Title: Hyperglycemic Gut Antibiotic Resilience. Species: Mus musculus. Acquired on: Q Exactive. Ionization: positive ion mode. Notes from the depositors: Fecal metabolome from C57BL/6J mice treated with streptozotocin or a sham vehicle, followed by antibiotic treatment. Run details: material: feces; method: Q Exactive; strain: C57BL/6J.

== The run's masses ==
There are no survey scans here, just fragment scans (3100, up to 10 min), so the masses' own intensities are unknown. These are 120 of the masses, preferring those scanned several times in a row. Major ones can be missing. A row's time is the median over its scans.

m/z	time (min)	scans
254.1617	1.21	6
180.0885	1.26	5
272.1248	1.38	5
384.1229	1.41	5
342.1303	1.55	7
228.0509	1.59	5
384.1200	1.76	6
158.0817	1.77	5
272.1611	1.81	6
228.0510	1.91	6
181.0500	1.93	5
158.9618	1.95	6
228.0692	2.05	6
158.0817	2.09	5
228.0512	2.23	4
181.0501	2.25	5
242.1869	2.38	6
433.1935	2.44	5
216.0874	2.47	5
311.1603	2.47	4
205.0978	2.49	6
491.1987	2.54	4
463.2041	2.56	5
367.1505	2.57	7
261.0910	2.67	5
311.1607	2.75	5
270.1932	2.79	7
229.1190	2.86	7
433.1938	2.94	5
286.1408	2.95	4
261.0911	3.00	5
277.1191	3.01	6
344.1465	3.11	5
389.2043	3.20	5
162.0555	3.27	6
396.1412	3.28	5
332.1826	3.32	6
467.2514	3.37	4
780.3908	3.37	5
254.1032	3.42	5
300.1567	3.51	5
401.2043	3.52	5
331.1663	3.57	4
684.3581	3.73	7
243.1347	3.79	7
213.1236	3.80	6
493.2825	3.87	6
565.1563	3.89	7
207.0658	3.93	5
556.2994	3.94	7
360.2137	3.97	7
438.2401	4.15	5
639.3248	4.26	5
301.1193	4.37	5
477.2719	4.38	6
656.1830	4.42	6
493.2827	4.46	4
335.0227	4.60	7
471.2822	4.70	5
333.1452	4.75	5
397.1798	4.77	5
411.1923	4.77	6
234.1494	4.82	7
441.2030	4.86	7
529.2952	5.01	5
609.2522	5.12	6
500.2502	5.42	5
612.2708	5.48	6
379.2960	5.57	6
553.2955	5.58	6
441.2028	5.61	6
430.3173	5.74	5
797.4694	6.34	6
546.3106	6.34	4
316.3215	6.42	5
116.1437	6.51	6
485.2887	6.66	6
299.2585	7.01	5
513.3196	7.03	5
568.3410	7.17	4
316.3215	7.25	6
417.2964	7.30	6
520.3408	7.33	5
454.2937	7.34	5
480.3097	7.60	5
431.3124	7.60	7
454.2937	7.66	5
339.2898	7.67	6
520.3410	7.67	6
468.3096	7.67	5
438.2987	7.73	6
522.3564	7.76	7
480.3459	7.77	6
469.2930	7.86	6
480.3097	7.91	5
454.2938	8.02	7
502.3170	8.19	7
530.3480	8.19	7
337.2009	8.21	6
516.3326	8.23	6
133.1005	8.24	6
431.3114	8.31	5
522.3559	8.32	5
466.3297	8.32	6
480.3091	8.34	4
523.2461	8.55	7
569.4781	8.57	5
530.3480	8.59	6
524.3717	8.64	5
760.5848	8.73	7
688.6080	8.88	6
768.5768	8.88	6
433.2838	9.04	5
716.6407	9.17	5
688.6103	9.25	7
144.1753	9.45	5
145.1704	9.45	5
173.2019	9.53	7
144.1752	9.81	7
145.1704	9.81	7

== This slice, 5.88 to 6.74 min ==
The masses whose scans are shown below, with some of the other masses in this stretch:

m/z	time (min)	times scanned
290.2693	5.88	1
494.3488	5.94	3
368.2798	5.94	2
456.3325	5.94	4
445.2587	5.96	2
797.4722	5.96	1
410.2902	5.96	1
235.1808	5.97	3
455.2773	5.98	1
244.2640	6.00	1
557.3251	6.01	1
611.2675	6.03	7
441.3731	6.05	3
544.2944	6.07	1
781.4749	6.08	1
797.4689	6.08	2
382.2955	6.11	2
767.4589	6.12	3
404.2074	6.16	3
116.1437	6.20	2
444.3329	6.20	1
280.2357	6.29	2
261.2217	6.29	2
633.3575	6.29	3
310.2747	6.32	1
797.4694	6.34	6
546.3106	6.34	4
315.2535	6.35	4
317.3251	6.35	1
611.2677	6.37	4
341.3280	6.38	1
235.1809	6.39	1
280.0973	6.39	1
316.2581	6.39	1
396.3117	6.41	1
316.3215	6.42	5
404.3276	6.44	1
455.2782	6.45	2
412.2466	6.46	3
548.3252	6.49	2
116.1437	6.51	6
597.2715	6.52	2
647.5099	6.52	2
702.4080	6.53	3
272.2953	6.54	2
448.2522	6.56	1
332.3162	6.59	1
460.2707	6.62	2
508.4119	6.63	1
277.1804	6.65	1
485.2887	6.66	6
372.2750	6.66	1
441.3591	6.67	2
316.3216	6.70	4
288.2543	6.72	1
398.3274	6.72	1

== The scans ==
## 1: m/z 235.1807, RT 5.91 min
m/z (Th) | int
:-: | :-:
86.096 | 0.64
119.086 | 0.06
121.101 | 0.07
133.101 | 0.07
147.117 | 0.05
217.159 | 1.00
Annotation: Ion C14H23N2O+, likely [M+H]+ of C14H22N2O; structure open. Much of the strong signal is not assigned to this ion.

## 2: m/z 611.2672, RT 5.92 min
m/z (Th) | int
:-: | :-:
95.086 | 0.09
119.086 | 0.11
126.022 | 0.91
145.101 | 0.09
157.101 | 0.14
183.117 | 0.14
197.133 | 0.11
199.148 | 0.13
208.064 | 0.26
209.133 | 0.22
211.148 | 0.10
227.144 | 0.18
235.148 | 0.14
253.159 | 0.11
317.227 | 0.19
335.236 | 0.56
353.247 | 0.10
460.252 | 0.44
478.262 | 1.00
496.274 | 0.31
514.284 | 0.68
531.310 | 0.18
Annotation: Ion C26H47N2O10S2+, likely [M+NH4]+ of C26H43NO10S2; structure open.
Annotated peaks: 95.086 C7H11+; 119.086 C9H11+; 126.022 C2H8NO3S+; 145.101 C11H13+; 157.101 C12H13+; 183.117 C14H15+; 197.133 C15H17+; 199.148 C15H19+; 208.064 C7H14NO4S+; 211.148 C16H19+; 227.144 C16H19O+; 460.252 C23H40O7S+•; 514.284 C26H44NO7S+ loss of H3NO3S; 531.310 C26H47N2O7S+ loss of SO3
Ranked candidates for C26H43NO10S2 [M+NH4]+: CC(CCC(=O)NCCS(=O)(=O)O)C1CCC2C3C(=O)CC4CC(OS(=O)(=O)O)CCC4(C)C3CC(O)C12C (in silico) (0.06); CC(CCC(=O)NCCS(=O)(=O)O)C1CCC2C3C(OS(=O)(=O)O)CC4CC(=O)CCC4(C)C3CC(O)C12C (in silico) (0.04); other (0.90)

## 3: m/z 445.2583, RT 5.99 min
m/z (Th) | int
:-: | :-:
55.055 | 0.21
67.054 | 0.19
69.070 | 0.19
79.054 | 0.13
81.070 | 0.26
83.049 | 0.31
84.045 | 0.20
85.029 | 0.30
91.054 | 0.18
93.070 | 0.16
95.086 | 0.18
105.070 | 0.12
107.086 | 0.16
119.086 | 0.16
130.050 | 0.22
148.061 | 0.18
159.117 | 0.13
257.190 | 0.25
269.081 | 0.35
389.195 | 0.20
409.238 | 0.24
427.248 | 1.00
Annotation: Precursor loses H2O to 427.248, 2 H2O to 409.238, C4H8 to 389.195. Low-mass fragments fit 159.117 C12H15+, 130.050 C5H8NO3+, 119.086 C9H11+, 107.086 C8H11+, 105.070 C8H9+, 95.086 C7H11+, 93.070 C7H9+, 91.054 C7H7+, 85.029 C4H5O2+, 84.045 C4H6NO+, 83.049 C5H7O+, 81.070 C6H9+, 79.054 C6H7+, 69.070 C5H9+, 67.054 C5H7+, 55.055 C4H7+. Possible markers: 91.054 (benzyl or tropylium), 84.045 (glutamate or glutamine fragment). Tentative formulas, best first: C25H34N4NaO2+ 0.10.

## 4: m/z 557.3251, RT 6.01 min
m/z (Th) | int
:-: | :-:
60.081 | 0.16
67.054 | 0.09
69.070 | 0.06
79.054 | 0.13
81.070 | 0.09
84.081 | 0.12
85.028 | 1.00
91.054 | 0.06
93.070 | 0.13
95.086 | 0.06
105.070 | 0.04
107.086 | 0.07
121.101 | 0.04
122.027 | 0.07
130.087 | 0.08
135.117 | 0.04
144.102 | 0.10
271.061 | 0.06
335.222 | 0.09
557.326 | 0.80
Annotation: Low-mass fragments fit 144.102 C7H14NO2+, 130.087 C6H12NO2+, 107.086 C8H11+, 95.086 C7H11+, 93.070 C7H9+, 91.054 C7H7+, 85.028 C4H5O2+, 84.081 C5H10N+, 81.070 C6H9+, 79.054 C6H7+, 69.070 C5H9+, 67.054 C5H7+, 60.081 C3H10N+. Possible markers: 85.028 (the acylcarnitine marker). Tentative formulas, best first: C31H45N2O7+ 0.12.

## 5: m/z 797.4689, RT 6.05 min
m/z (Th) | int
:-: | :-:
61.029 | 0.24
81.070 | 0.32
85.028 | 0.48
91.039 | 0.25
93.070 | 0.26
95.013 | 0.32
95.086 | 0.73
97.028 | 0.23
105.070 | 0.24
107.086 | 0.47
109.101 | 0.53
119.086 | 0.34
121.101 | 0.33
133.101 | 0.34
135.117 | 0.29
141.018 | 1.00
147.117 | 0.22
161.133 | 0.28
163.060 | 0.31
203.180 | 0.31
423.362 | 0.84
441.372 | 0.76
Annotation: Tentatively Soyasaponin III, CC1(C)CC(O)C2(C)CCC3(C)C(=CCC4C5(C)CCC(OC6OC(C(=O)O)C(O)C(O)C6OC6OC(CO)C(O)C(O)C6O)C(C)(CO)C5CCC43C)C2C1 or a related isomer (C42H68O14, [M+H]+).
Annotated peaks: 61.029 C2H5O2+; 81.070 C6H9+; 85.028 C4H5O2+; 91.039 C3H7O3+; 93.070 C7H9+; 95.013 C5H3O2+; 95.086 C7H11+; 97.028 C5H5O2+; 105.070 C8H9+; 107.086 C8H11+; 109.101 C8H13+; 119.086 C9H11+; 121.101 C9H13+; 133.101 C10H13+; 135.117 C10H15+; 141.018 C6H5O4+; 147.117 C11H15+; 161.133 C12H17+; 163.060 C6H11O5+; 203.180 C15H23+; 423.362 C30H47O+; 441.372 C30H49O2+
Ranked candidates for C42H68O14 [M+H]+: Soyasaponin III, CC1(C)CC(O)C2(C)CCC3(C)C(=CCC4C5(C)CCC(OC6OC(C(=O)O)C(O)C(O)C6OC6OC(CO)C(O)C(O)C6O)C(C)(CO)C5CCC43C)C2C1 (0.29); other (0.71)

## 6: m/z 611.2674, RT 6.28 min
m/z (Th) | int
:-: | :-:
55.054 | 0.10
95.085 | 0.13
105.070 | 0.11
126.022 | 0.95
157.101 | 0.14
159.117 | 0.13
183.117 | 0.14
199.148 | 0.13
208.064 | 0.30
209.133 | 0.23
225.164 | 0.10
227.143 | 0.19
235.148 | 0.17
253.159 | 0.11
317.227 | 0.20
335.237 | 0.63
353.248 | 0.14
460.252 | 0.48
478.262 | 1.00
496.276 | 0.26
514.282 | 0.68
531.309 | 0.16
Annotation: Ion C26H47N2O10S2+, likely [M+NH4]+ of C26H43NO10S2; structure open.
Annotated peaks: 55.054 C4H7+; 95.085 C7H11+; 105.070 C8H9+; 126.022 C2H8NO3S+; 157.101 C12H13+; 159.117 C12H15+; 183.117 C14H15+; 199.148 C15H19+; 208.064 C7H14NO4S+; 225.164 C17H21+; 227.143 C16H19O+; 496.276 C23H46NO6S2+ loss of C3HNO4; 514.282 C26H44NO7S+ loss of H3NO3S; 531.309 C26H47N2O7S+ loss of SO3
Ranked candidates for C26H43NO10S2 [M+NH4]+: CC(CCC(=O)NCCS(=O)(=O)O)C1CCC2C3C(=O)CC4CC(OS(=O)(=O)O)CCC4(C)C3CC(O)C12C (in silico) (0.06); CC(CCC(=O)NCCS(=O)(=O)O)C1CCC2C3C(OS(=O)(=O)O)CC4CC(=O)CCC4(C)C3CC(O)C12C (in silico) (0.04); other (0.90)

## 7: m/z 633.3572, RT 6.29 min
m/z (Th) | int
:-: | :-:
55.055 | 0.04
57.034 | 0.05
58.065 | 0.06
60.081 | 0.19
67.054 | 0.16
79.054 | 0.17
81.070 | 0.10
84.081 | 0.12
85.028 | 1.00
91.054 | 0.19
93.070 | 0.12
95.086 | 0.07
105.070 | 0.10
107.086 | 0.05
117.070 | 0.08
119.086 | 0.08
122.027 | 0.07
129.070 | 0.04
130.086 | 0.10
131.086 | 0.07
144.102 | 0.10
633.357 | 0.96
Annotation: Low-mass fragments fit 144.102 C7H14NO2+, 131.086 C10H11+, 130.086 C6H12NO2+, 119.086 C9H11+, 117.070 C9H9+, 105.070 C8H9+, 95.086 C7H11+, 93.070 C7H9+, 91.054 C7H7+, 85.028 C4H5O2+, 84.081 C5H10N+, 81.070 C6H9+, 79.054 C6H7+, 67.054 C5H7+, 60.081 C3H10N+, 58.065 C3H8N+. Possible markers: 91.054 (benzyl or tropylium), 85.028 (the acylcarnitine marker). Tentative formulas, best first: C34H53N2O7S+ 0.23.

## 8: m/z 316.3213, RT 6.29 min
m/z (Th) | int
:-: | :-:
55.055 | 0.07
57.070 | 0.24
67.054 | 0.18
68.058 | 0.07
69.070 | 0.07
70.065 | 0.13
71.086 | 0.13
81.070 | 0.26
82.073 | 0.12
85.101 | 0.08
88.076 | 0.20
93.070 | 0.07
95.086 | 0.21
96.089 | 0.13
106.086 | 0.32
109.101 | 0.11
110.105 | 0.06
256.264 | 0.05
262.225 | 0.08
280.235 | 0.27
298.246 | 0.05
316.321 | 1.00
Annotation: Tentative composition C19H42NO2+.
Annotated peaks: 55.055 C4H7+; 57.070 C4H9+; 67.054 C5H7+; 69.070 C5H9+; 71.086 C5H11+; 81.070 C6H9+; 85.101 C6H13+; 93.070 C7H9+; 95.086 C7H11+; 109.101 C8H13+; 256.264 C16H34NO+ loss of C3H8O; 316.321 C19H42NO2+ (precursor)

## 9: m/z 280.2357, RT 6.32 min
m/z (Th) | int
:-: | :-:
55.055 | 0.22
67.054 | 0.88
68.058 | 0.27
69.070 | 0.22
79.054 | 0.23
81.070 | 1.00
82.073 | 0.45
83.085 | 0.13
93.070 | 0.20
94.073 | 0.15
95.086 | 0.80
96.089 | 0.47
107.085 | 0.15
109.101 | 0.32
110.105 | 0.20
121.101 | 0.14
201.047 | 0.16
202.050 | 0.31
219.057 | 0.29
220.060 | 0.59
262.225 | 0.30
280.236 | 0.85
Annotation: Ion formula C18H31O2+; adduct and structure open. The selected precursor is its M+1 isotope peak.

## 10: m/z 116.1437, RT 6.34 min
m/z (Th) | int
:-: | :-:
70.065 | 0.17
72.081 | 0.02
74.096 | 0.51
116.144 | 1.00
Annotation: Ion C7H18N+, likely [M+H]+ of C7H17N; structure open.
Annotated peaks: 72.081 C4H10N+ loss of C3H8; 74.096 C4H12N+ loss of C3H6; 116.144 C7H18N+ (precursor)

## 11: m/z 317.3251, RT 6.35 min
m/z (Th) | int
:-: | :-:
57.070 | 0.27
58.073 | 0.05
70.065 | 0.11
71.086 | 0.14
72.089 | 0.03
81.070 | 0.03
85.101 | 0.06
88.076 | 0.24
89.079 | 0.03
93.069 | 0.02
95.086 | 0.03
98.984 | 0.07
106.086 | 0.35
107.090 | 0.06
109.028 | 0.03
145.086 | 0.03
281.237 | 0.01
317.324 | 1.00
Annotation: Tentative composition C19H42NO2+. The selected precursor is its M+1 isotope peak.

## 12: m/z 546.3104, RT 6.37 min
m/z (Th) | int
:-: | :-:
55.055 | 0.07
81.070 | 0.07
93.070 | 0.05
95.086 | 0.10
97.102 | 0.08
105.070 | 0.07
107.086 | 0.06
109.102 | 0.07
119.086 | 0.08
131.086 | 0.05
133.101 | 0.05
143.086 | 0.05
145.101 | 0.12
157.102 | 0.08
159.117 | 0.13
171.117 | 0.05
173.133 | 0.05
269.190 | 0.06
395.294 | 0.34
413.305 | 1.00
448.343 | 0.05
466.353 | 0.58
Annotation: Ion formula C27H48NO8S+; adduct and structure open.

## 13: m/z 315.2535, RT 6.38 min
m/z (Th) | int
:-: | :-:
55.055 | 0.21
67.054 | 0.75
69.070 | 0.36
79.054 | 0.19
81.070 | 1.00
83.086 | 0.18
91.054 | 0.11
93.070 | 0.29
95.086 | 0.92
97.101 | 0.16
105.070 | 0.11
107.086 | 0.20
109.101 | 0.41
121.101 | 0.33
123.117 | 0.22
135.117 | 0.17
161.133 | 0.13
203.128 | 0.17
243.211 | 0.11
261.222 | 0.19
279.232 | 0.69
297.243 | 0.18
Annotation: A weak lead: FA 18:1;O2, C18H34O4, [M+H]+.
Annotated peaks: 55.055 C4H7+; 67.054 C5H7+; 69.070 C5H9+; 79.054 C6H7+; 81.070 C6H9+; 83.086 C6H11+; 91.054 C7H7+; 93.070 C7H9+; 95.086 C7H11+; 97.101 C7H13+; 105.070 C8H9+; 107.086 C8H11+; 109.101 C8H13+; 121.101 C9H13+; 123.117 C9H15+ loss of C9H20O4; 135.117 C10H15+; 161.133 C12H17+; 203.128 C10H19O4+ loss of C8H16; 243.211 C18H27+; 261.222 C18H29O+ loss of 3 H2O; 279.232 C18H31O2+ loss of 2 H2O; 297.243 C18H33O3+ loss of H2O

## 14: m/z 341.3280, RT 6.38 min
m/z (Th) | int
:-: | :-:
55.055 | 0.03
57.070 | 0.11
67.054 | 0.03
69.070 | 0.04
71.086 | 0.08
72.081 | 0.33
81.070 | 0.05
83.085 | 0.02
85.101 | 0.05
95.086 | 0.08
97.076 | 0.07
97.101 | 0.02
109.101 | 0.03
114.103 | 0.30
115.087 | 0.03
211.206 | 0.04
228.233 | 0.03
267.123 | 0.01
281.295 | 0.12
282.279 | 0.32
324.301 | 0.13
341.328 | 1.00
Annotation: Ion C19H41N4O+, likely [M+H]+ of C19H40N4O; structure open.
Annotated peaks: 55.055 C4H7+; 57.070 C4H9+; 67.054 C5H7+; 69.070 C5H9+; 71.086 C5H11+; 72.081 C4H10N+; 81.070 C6H9+; 83.085 C6H11+; 85.101 C6H13+; 95.086 C7H11+; 97.076 C5H9N2+; 97.101 C7H13+; 109.101 C8H13+; 114.103 C5H12N3+; 115.087 C5H11N2O+; 211.206 C14H27O+ loss of C5H14N4; 228.233 C14H30NO+ loss of C5H11N3; 281.295 C18H37N2+ loss of CH4N2O; 282.279 C18H36NO+ loss of CH5N3; 324.301 C19H38N3O+ loss of NH3; 341.328 C19H41N4O+ (precursor)
Ranked candidates for C19H40N4O [M+H]+: N-[4-(diaminomethylideneamino)butyl]tetradecanamide, CCCCCCCCCCCCCC(=O)NCCCCN=C(N)N (0.21); other (0.79)

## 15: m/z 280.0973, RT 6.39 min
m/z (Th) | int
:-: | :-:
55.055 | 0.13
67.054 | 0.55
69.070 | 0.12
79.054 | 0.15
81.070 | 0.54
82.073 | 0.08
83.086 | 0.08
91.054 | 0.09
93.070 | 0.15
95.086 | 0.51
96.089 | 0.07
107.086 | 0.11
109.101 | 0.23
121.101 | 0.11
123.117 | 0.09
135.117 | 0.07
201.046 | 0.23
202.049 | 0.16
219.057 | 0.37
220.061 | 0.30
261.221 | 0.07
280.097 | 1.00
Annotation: Precursor loses C6H6 to 202.049. Low-mass fragments fit 95.086 C7H11+, 93.070 C7H9+, 91.054 C7H7+, 83.086 C6H11+, 81.070 C6H9+, 79.054 C6H7+, 69.070 C5H9+, 67.054 C5H7+, 55.055 C4H7+. Possible markers: 91.054 (benzyl or tropylium). Tentative formulas, best first: C17H14NO3+ 0.48.

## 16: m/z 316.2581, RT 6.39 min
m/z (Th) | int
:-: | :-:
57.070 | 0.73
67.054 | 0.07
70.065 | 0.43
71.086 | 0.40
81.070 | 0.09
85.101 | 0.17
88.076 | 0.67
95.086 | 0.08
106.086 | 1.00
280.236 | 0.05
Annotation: Low-mass fragments fit 106.086 C4H12NO2+, 95.086 C7H11+, 88.076 C4H10NO+, 85.101 C6H13+, 81.070 C6H9+, 71.086 C5H11+, 70.065 C4H8N+, 67.054 C5H7+, 57.070 C4H9+. Possible markers: 70.065 (proline immonium).

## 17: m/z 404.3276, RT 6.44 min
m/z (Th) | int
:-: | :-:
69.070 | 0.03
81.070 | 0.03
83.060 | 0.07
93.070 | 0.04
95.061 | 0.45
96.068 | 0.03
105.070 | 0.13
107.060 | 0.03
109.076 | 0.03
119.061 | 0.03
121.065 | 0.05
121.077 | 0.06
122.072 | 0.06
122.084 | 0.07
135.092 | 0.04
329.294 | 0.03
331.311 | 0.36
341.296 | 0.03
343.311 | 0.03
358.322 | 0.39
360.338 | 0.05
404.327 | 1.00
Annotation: Tentative composition C24H42N3O2+.
Annotated peaks: 69.070 C5H9+; 81.070 C6H9+; 83.060 C4H7N2+; 93.070 C7H9+; 95.061 C5H7N2+; 105.070 C8H9+; 107.060 C6H7N2+; 109.076 C6H9N2+; 119.061 C7H7N2+; 121.065 C8H9O+; 121.077 C7H9N2+; 122.072 C6H8N3+; 122.084 C7H10N2+•; 135.092 C8H11N2+; 329.294 C22H37N2+ loss of C2H5NO2; 331.311 C22H39N2+ loss of C2H3NO2; 341.296 C23H37N2+ loss of CH5NO2; 343.311 C23H39N2+ loss of CH3NO2; 358.322 C23H40N3+ loss of CH2O2; 360.338 C23H42N3+ loss of CO2; 404.327 C24H42N3O2+ (precursor)

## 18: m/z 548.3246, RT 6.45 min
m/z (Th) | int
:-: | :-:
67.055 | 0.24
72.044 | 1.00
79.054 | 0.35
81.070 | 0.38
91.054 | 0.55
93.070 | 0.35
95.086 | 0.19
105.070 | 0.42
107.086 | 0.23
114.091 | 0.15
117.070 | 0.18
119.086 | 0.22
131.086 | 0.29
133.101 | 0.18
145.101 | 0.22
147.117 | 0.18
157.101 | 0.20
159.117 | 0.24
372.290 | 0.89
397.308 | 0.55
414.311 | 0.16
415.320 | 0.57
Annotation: Ion formula C27H50NO8S+; adduct and structure open. A better scan would help confirm this.
Annotated peaks: 67.055 C5H7+; 79.054 C6H7+; 81.070 C6H9+; 91.054 C7H7+; 93.070 C7H9+; 95.086 C7H11+; 105.070 C8H9+; 107.086 C8H11+; 117.070 C9H9+; 119.086 C9H11+; 131.086 C10H11+; 133.101 C10H13+; 145.101 C11H13+; 147.117 C11H15+; 157.101 C12H13+; 159.117 C12H15+; 372.290 C24H38NO2+

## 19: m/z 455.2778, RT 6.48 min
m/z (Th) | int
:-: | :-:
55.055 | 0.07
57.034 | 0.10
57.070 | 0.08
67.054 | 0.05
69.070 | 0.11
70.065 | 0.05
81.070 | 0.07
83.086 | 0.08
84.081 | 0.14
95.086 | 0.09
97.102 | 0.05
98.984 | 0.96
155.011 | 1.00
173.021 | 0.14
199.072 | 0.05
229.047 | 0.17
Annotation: Low-mass fragments fit 97.102 C7H13+, 95.086 C7H11+, 84.081 C5H10N+, 83.086 C6H11+, 81.070 C6H9+, 70.065 C4H8N+, 69.070 C5H9+, 57.070 C4H9+, 57.034 C3H5O+, 55.055 C4H7+.

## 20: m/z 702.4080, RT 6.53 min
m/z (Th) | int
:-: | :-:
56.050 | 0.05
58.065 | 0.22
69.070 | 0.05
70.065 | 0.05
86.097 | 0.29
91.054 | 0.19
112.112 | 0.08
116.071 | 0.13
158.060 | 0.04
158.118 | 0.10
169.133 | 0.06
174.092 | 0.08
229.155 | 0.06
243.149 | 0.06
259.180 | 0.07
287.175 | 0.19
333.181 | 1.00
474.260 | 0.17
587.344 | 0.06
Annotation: Ion C36H56N5O9+, likely [M+H]+ of C36H55N5O9; structure open. Class: Carboxylic acids and derivatives.
Annotated peaks: 56.050 C3H6N+; 58.065 C3H8N+; 69.070 C5H9+; 70.065 C4H8N+; 86.097 C5H12N+; 91.054 C7H7+; 112.112 C7H14N+; 116.071 C5H10NO2+; 158.060 C10H8NO+; 158.118 C8H16NO2+; 169.133 C9H17N2O+; 174.092 C11H12NO+; 229.155 C11H21N2O3+; 243.149 C15H19N2O+; 259.180 C16H23N2O+; 287.175 C17H23N2O2+; 333.181 C18H25N2O4+; 474.260 C25H36N3O6+; 587.344 C31H47N4O7+ loss of C5H9NO2

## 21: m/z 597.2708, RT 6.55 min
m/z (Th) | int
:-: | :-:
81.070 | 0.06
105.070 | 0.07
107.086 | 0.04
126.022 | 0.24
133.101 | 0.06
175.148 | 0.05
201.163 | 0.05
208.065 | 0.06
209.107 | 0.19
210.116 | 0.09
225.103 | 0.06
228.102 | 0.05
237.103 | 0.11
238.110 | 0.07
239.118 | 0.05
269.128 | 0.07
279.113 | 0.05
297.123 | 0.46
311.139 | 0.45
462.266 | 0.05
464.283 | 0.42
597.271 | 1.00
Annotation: Ion C34H37N4O6+, likely [M+H]+ of C34H36N4O6; structure open.
Annotated peaks: 81.070 C6H9+; 105.070 C8H9+; 107.086 C8H11+; 133.101 C10H13+; 175.148 C13H19+; 209.107 C14H13N2+; 210.116 C14H14N2+•; 225.103 C14H13N2O+; 228.102 C14H14NO2+; 237.103 C15H13N2O+; 238.110 C15H14N2O+•; 239.118 C15H15N2O+; 269.128 C16H17N2O2+; 279.113 C17H15N2O2+; 297.123 C17H17N2O3+; 311.139 C18H19N2O3+; 464.283 C32H36N2O+•; 597.271 C34H37N4O6+ (precursor)

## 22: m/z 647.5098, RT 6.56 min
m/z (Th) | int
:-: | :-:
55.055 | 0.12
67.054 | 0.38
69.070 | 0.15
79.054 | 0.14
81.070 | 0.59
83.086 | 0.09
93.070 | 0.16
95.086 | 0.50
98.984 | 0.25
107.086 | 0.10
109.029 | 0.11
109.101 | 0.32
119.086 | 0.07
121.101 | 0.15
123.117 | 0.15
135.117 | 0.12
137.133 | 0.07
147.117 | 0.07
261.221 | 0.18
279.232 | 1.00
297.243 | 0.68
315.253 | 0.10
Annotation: Tentative composition C36H71O9+. This ion alone may not settle the call.
Annotated peaks: 55.055 C4H7+; 67.054 C5H7+; 69.070 C5H9+; 79.054 C6H7+; 81.070 C6H9+; 83.086 C6H11+; 93.070 C7H9+; 95.086 C7H11+; 107.086 C8H11+; 109.029 C6H5O2+; 109.101 C8H13+; 119.086 C9H11+; 121.101 C9H13+; 123.117 C9H15+; 135.117 C10H15+; 137.133 C10H17+; 147.117 C11H15+; 261.221 C18H29O+; 279.232 C18H31O2+; 297.243 C18H33O3+; 315.253 C18H35O4+

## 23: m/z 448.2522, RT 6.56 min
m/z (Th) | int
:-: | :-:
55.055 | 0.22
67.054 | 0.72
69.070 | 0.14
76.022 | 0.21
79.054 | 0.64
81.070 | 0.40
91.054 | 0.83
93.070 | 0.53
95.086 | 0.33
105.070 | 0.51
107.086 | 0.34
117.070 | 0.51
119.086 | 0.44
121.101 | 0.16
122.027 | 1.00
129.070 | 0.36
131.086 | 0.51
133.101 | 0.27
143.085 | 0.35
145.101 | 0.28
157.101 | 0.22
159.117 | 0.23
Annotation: Tentative composition C25H38NO4S+.
Annotated peaks: 55.055 C4H7+; 67.054 C5H7+; 69.070 C5H9+; 76.022 C2H6NS+; 79.054 C6H7+; 81.070 C6H9+; 91.054 C7H7+; 93.070 C7H9+; 95.086 C7H11+; 105.070 C8H9+; 107.086 C8H11+; 117.070 C9H9+; 119.086 C9H11+; 121.101 C9H13+; 122.027 C3H8NO2S+; 129.070 C10H9+; 131.086 C10H11+; 133.101 C10H13+; 143.085 C11H11+; 145.101 C11H13+; 157.101 C12H13+; 159.117 C12H15+

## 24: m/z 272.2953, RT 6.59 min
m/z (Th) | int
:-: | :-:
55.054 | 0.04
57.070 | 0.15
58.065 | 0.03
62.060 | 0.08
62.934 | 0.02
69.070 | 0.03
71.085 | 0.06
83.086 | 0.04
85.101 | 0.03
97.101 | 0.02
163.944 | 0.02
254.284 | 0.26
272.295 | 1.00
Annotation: A weak lead: SPB 17:0;O, C17H37NO, [M+H]+.
Annotated peaks: 55.054 C4H7+; 57.070 C4H9+; 58.065 C3H8N+; 62.060 C2H8NO+; 69.070 C5H9+; 71.085 C5H11+; 83.086 C6H11+; 85.101 C6H13+ loss of C11H25NO; 97.101 C7H13+; 254.284 C17H36N+ loss of H2O; 272.295 C17H38NO+ (precursor)

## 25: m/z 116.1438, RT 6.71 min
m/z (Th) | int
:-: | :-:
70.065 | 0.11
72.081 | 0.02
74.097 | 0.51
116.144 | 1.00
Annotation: Ion C7H18N+, likely [M+H]+ of C7H17N; structure open.
Annotated peaks: 72.081 C4H10N+ loss of C3H8; 74.097 C4H12N+ loss of C3H6; 116.144 C7H18N+ (precursor)
Ranked candidates for C7H17N [M+H]+: Butylisopropylamine, CCCCNC(C)C (0.17); methanidyl(dipropyl)azanium, [CH2-][NH+](CCC)CCC (0.03); other (0.80)

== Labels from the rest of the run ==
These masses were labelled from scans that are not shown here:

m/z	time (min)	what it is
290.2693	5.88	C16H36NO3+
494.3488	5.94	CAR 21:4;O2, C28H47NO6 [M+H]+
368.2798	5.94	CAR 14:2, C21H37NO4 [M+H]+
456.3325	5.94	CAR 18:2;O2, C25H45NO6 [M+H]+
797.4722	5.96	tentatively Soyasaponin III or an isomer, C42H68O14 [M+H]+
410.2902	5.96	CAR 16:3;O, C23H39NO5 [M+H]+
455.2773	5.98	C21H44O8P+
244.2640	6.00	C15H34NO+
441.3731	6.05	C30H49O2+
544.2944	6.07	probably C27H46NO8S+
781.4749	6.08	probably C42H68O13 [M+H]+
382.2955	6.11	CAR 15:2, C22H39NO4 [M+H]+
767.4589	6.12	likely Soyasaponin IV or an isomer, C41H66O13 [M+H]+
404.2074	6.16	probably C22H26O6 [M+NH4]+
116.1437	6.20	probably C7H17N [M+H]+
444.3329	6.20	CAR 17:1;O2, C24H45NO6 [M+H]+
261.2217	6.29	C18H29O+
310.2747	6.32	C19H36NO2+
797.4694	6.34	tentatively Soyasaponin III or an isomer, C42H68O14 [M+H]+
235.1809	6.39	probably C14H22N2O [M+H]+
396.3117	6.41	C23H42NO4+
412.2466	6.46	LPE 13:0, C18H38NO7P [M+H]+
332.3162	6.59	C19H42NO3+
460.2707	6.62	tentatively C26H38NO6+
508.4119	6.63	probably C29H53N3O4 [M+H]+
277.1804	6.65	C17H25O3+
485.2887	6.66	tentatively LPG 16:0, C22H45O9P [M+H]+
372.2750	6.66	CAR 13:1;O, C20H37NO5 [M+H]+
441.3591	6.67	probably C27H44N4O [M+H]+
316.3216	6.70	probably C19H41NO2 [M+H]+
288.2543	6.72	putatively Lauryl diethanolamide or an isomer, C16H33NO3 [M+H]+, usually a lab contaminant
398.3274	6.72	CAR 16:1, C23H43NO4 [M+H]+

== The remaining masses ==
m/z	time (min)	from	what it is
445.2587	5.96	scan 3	unlabelled
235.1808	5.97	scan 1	probably C14H22N2O [M+H]+ (the spectrum may be mixed)
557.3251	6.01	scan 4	unlabelled
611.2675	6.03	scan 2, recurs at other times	probably C26H43NO10S2 [M+NH4]+ (perhaps background, or a peak's tail)
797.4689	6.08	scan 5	tentatively Soyasaponin III or an isomer, C42H68O14 [M+H]+
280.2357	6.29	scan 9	perhaps an isotope peak of C18H31O2+
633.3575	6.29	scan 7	unlabelled
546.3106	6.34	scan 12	probably C27H48NO8S+
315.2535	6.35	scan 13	tentatively FA 18:1;O2, C18H34O4 [M+H]+
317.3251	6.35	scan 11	perhaps an isotope peak of C19H42NO2+
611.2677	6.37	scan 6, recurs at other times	probably C26H43NO10S2 [M+NH4]+ (perhaps background, or a peak's tail)
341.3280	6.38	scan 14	probably C19H40N4O [M+H]+
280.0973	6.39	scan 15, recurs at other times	unlabelled (perhaps background, or a peak's tail)
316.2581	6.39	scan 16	unlabelled
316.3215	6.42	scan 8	tentatively C19H42NO2+
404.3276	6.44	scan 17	tentatively C24H42N3O2+
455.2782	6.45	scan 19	unlabelled
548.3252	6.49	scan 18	probably C27H50NO8S+
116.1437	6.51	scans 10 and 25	probably C7H17N [M+H]+
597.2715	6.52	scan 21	probably C34H36N4O6 [M+H]+
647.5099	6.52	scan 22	tentatively C36H71O9+
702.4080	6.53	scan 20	probably C36H55N5O9 [M+H]+
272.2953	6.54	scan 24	tentatively SPB 17:0;O, C17H37NO [M+H]+
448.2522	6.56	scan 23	tentatively C25H38NO4S+